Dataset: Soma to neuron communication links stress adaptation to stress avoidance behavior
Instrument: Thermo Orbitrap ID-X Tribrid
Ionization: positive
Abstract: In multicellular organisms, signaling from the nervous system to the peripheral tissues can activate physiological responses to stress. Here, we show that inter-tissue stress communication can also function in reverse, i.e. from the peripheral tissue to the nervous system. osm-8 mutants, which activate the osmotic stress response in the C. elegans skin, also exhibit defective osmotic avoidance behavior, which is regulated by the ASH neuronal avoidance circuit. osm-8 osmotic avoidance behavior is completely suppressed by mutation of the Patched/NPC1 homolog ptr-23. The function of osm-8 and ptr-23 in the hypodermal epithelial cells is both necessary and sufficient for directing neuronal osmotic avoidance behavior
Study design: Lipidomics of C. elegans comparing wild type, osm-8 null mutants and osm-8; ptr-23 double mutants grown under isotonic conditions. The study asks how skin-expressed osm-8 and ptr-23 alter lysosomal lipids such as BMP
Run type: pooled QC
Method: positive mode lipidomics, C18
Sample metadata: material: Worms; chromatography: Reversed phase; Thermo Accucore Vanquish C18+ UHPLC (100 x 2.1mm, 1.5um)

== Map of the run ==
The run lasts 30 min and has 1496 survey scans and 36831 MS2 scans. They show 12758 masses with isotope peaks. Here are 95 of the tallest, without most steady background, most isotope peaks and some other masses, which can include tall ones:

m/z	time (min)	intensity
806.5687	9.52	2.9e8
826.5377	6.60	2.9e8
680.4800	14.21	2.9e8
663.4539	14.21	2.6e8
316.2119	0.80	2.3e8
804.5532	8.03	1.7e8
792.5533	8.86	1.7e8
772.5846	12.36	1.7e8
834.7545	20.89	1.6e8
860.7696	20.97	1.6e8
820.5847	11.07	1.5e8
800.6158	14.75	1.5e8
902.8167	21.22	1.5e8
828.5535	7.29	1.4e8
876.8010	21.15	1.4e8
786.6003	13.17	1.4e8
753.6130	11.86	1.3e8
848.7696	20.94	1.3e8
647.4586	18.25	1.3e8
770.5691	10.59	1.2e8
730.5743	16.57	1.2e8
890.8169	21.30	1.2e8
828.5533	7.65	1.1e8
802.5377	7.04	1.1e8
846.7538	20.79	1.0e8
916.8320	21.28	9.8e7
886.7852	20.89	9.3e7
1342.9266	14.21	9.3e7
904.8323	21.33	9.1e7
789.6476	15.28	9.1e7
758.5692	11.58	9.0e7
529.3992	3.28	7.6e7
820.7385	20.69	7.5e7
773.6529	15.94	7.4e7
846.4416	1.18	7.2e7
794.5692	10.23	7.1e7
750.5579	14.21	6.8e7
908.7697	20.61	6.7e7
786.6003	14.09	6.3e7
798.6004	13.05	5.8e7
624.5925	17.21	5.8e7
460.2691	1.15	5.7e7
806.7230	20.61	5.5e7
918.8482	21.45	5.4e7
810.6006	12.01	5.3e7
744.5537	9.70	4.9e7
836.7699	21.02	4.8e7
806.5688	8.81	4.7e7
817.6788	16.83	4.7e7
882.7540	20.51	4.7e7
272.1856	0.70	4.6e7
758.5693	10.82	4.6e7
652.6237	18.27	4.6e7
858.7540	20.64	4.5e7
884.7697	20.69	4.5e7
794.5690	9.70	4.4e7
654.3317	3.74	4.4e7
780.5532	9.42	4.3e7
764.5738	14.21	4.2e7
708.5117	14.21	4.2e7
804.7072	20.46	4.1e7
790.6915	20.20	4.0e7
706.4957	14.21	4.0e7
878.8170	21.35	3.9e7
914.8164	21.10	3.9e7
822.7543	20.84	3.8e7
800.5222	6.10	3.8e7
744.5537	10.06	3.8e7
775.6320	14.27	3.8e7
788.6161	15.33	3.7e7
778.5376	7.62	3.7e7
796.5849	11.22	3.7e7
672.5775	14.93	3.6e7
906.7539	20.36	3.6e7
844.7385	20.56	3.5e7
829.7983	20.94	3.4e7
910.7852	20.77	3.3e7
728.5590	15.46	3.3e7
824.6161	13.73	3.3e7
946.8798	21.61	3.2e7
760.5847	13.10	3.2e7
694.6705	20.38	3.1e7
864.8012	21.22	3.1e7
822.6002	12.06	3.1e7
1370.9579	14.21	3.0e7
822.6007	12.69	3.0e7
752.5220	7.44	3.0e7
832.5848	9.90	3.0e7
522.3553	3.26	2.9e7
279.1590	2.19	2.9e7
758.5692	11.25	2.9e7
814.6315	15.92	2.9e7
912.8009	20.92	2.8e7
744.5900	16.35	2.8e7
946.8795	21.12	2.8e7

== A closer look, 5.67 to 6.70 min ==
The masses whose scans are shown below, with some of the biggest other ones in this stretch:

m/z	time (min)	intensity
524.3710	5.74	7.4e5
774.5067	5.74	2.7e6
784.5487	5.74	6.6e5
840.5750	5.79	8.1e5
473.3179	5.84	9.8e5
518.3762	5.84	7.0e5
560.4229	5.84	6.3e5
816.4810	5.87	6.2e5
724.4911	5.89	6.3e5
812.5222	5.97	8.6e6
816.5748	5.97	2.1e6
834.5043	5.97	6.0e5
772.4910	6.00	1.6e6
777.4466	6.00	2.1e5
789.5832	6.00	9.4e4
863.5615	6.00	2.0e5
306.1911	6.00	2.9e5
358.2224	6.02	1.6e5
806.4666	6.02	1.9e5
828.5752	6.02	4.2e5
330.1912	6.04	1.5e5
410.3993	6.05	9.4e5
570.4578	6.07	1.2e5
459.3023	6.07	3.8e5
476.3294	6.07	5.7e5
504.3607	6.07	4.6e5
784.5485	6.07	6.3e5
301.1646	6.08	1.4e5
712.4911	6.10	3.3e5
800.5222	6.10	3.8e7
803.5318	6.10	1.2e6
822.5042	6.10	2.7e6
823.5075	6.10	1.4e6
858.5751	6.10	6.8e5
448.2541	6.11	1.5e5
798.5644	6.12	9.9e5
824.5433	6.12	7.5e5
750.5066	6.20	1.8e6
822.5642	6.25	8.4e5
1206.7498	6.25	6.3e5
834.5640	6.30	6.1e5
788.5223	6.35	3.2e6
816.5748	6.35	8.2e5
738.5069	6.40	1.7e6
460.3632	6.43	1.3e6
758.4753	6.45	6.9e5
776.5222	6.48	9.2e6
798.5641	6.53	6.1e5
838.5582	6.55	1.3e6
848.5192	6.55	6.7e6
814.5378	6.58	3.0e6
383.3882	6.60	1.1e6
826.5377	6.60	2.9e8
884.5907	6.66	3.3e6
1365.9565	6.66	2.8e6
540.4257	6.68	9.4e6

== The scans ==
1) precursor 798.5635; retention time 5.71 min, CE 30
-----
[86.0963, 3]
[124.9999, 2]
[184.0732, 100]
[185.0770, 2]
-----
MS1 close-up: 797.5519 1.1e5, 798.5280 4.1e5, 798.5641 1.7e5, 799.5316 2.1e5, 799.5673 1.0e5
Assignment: Lipid PC 36:4;O (C44H80NO9P, [M+H]+); chains and positions are not fixed.
Assigned peaks: 184.0732 C5H15NO4P+

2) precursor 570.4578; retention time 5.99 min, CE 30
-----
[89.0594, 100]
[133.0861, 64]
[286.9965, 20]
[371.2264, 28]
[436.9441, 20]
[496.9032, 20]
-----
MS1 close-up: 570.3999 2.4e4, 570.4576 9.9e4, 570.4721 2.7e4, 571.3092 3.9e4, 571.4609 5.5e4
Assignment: C29H64NO9+; most likely C29H60O9 as [M+NH4]+. No structure assigned. Likely class: Organooxygen compounds.
Ranked candidates for C29H60O9 [M+NH4]+: CCCCCCCCCCCC(C)OCCOCCOCCOCCOCCOCCOCCOCCO, p=0.26; CCCCCCCCCCCCCOCCOCCOCCOCCOCCOCCOCCOCCO, p=0.14; CCCCCCCCCCC(CC)OCCOCCOCCOCCOCCOCCOCCOCCO (in silico), p=0.04; CCCCCCC(CCCCCC)OCCOCCOCCOCCOCCOCCOCCOCCO (in silico), p=0.03; none of these, p=0.53
Assigned peaks: 371.2264 C16H35O9+; 133.0861 C6H13O3+; 89.0594 C4H9O2+

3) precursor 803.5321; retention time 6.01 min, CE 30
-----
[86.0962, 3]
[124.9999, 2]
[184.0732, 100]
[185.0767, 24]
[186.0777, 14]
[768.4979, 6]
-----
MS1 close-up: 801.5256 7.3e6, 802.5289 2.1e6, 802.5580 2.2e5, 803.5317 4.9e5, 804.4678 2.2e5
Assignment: Tentative composition C45H76N2O8P+. Another ion of the same compound would help confirm this.
Assigned peaks: 184.0732 C5H15NO4P+

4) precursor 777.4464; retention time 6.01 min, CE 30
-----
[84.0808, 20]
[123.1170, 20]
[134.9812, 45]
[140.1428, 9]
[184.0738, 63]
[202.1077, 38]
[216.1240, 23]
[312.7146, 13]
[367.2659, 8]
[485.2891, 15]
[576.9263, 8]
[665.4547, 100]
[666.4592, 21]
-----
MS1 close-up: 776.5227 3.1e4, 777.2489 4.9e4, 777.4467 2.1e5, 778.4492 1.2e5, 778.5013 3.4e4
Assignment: Small ions: 140.1428 C9H18N+, 123.1170 C9H15+, 84.0808 C5H10N+. Possible markers: 84.0808 (lysine or pipecolate immonium).

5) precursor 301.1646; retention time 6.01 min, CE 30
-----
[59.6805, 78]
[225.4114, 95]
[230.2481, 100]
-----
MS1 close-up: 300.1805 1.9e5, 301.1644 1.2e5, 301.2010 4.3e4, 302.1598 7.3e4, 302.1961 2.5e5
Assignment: Tentative composition C15H25O6+. Another ion of the same compound would help confirm this. Some main peaks are unassigned, so the spectrum may be mixed.

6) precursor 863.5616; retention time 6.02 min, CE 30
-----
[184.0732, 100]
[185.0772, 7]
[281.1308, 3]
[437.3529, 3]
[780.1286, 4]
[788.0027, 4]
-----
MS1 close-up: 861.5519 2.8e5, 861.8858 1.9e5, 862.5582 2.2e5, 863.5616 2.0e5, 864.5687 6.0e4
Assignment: Tentative composition C48H81NO10P+. What was isolated is the M+1 isotope of that ion.

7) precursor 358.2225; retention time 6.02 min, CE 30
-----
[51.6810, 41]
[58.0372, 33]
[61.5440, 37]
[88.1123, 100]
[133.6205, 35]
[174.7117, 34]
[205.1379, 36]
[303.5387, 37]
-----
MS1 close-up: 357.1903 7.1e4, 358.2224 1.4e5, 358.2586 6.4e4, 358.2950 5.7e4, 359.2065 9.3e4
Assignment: Tentative composition C18H32NO6+. Another ion of the same compound would help confirm this. Some main peaks are unassigned, so the spectrum may be mixed. The spectrum may be mixed.

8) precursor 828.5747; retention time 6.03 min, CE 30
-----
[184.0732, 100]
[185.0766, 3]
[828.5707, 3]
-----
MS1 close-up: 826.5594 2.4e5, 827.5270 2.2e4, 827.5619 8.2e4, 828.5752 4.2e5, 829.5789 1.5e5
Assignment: Tentative composition C45H83NO10P+.
Assigned peaks: 828.5707 C45H83NO10P+ (precursor); 184.0732 C5H15NO4P+

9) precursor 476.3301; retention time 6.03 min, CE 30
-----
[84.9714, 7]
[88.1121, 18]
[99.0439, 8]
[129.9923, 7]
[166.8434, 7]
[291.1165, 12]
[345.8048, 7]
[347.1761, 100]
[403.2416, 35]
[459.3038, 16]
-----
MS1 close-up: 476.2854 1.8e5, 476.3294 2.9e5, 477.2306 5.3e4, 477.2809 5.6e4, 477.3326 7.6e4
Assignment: Tentative composition C28H47NO3P+. Likely class: Benzene and substituted derivatives. This scan alone may not settle the call.
Ranked candidates for C28H43O3P [M+NH4]+: bis(2,4-ditert-butylphenyl) hydrogen phosphite, CC(C)(C)c1ccc(OP(O)Oc2ccc(C(C)(C)C)cc2C(C)(C)C)c(C(C)(C)C)c1, p=0.28; none of these, p=0.72
Assigned peaks: 347.1761 C20H28O3P+

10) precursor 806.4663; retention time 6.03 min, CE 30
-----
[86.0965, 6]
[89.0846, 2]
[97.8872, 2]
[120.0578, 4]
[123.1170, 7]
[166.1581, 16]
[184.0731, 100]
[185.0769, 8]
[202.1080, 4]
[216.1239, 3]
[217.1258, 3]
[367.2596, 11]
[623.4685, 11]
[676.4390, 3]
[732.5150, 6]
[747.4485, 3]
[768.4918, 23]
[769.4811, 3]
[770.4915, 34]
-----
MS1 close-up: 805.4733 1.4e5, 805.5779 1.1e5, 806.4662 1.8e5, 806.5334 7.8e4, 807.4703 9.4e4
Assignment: Small ions: 123.1170 C9H15+, 86.0965 C5H12N+.

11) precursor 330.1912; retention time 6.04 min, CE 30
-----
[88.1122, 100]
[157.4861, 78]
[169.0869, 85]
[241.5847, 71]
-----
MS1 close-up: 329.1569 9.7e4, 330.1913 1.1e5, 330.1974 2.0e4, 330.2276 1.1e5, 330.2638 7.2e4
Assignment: Tentative composition C16H28NO6+. The spectrum may be mixed.

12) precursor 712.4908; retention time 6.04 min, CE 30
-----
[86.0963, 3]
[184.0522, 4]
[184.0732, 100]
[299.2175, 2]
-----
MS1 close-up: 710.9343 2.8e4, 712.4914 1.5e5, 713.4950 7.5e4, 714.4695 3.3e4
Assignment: Tentative composition C39H71NO8P+.
Assigned peaks: 184.0732 C5H15NO4P+

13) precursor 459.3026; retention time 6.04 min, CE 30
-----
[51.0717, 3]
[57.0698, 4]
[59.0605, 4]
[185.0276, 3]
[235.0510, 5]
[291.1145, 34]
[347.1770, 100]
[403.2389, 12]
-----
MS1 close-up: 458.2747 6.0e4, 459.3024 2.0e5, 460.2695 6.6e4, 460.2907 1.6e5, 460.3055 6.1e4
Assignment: Tentative composition C28H44O3P+. Likely class: Benzene and substituted derivatives.
Ranked candidates for C28H43O3P [M+H]+: bis(2,4-ditert-butylphenyl) hydrogen phosphite, CC(C)(C)c1ccc(OP(O)Oc2ccc(C(C)(C)C)cc2C(C)(C)C)c(C(C)(C)C)c1, p=0.45; none of these, p=0.55
Assigned peaks: 403.2389 C24H36O3P+ (loss of C4H8); 347.1770 C20H28O3P+; 291.1145 C16H20O3P+; 235.0510 C12H12O3P+; 57.0698 C4H9+

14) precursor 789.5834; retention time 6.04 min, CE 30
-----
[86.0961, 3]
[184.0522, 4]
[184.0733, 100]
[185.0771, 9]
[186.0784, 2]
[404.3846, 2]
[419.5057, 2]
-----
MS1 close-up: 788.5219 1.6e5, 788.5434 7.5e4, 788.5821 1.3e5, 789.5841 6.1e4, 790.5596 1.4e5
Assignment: Tentative composition C43H83NO9P+.

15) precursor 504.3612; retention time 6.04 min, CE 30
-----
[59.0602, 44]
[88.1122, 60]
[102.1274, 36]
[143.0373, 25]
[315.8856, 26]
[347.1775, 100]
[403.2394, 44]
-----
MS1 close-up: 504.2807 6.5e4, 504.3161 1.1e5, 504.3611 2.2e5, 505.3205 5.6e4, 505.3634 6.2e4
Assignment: Small ions: 102.1274 C6H16N+, 88.1122 C5H14N+, 59.0602 C2H7N2+.

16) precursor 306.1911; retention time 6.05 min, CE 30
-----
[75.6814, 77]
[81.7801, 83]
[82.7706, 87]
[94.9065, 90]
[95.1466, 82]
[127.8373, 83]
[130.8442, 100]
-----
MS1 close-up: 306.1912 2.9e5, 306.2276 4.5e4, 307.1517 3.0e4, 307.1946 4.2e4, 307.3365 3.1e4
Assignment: Tentative composition C14H28NO6+. This scan alone may not settle the call. Some main peaks are unassigned, so the spectrum may be mixed.

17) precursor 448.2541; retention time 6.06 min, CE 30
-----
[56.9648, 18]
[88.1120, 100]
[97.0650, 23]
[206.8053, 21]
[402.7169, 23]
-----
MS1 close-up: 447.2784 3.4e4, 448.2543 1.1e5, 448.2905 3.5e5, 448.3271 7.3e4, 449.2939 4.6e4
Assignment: Small ions: 97.0650 C6H9O+, 88.1120 C5H14N+. The spectrum may be mixed.

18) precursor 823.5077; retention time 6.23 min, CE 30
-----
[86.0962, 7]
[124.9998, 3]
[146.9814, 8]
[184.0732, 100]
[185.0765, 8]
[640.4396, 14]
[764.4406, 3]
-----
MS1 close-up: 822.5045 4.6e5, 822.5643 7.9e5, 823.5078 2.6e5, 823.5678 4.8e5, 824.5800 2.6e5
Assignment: Composition C46H74NNaO8P+; not identified further. Likely class: Glycerophospholipids. What was isolated is the M+1 isotope of that ion. The spectrum may be mixed.

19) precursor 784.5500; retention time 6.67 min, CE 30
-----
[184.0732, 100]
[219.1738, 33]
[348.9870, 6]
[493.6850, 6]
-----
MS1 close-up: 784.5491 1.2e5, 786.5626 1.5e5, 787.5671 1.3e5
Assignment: Tentative composition C43H79NO9P+.
Assigned peaks: 219.1738 C15H23O+; 184.0732 C5H15NO4P+

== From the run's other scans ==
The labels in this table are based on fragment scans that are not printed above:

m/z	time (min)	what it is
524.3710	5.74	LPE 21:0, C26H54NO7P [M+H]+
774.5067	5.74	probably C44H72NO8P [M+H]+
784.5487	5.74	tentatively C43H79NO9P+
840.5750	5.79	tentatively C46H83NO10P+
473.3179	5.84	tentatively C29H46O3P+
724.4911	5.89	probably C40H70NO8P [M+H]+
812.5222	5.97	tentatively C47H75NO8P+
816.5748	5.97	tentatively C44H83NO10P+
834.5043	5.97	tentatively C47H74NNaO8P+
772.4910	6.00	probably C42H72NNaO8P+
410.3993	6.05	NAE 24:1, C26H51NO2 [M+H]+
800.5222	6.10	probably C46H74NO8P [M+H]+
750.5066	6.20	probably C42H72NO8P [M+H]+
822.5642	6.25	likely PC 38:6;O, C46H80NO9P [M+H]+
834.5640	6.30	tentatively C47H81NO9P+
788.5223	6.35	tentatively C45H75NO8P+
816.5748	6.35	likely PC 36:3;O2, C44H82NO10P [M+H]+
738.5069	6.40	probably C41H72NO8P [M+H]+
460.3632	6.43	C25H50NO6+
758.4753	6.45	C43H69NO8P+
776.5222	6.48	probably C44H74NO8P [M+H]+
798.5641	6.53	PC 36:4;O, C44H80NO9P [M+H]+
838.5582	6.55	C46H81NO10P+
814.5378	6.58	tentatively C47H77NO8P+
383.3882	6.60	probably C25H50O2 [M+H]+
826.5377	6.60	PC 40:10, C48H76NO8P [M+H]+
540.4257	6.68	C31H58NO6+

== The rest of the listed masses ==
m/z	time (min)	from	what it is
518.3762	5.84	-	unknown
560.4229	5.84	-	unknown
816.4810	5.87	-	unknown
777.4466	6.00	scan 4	unknown
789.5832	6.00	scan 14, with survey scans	probably an isotope peak of 788.5807
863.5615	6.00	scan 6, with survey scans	probably an isotope peak of 862.5577
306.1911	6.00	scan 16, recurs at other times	tentatively C14H28NO6+ (the spectrum may be mixed) (perhaps background, or a peak's tail)
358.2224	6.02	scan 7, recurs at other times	tentatively C18H32NO6+ (the spectrum may be mixed) (perhaps background, or a peak's tail)
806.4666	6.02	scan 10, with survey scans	probably an isotope peak of 804.4686
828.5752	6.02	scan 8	tentatively C45H83NO10P+
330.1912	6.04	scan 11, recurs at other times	tentatively C16H28NO6+ (the spectrum may be mixed) (perhaps background, or a peak's tail)
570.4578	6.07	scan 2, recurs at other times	probably C29H60O9 [M+NH4]+ (perhaps background, or a peak's tail)
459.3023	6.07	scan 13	tentatively C28H44O3P+
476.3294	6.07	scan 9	tentatively C28H47NO3P+
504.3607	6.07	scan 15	unknown
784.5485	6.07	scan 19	tentatively C43H79NO9P+
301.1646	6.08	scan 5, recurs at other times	tentatively C15H25O6+ (the spectrum may be mixed) (perhaps background, or a peak's tail)
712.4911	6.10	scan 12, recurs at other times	tentatively C39H71NO8P+ (perhaps background, or a peak's tail)
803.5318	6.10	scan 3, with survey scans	probably an isotope peak of 800.5222, and not the ion that its scan alone suggests
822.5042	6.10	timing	probably [M+Na]+ of the molecule that gives 800.5222 (C46H74NO8P)
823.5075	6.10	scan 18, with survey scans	probably an isotope peak of 822.5042
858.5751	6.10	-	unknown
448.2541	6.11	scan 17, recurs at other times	unknown (perhaps background, or a peak's tail)
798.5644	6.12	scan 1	PC 36:4;O, C44H80NO9P [M+H]+
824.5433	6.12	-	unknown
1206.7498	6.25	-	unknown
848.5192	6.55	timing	probably [M+Na]+ of the molecule that gives 826.5377 (PC 40:10)
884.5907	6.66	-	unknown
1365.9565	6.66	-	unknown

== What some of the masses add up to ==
- At 6.10 min, 2 masses probably come from one molecule, C46H74NO8P: 800.5222 [M+H]+ and 822.5042 [M+Na]+.
- At 6.60 min, 2 masses probably come from one molecule, PC 40:10 (C48H76NO8P): 826.5377 [M+H]+ and 848.5192 [M+Na]+.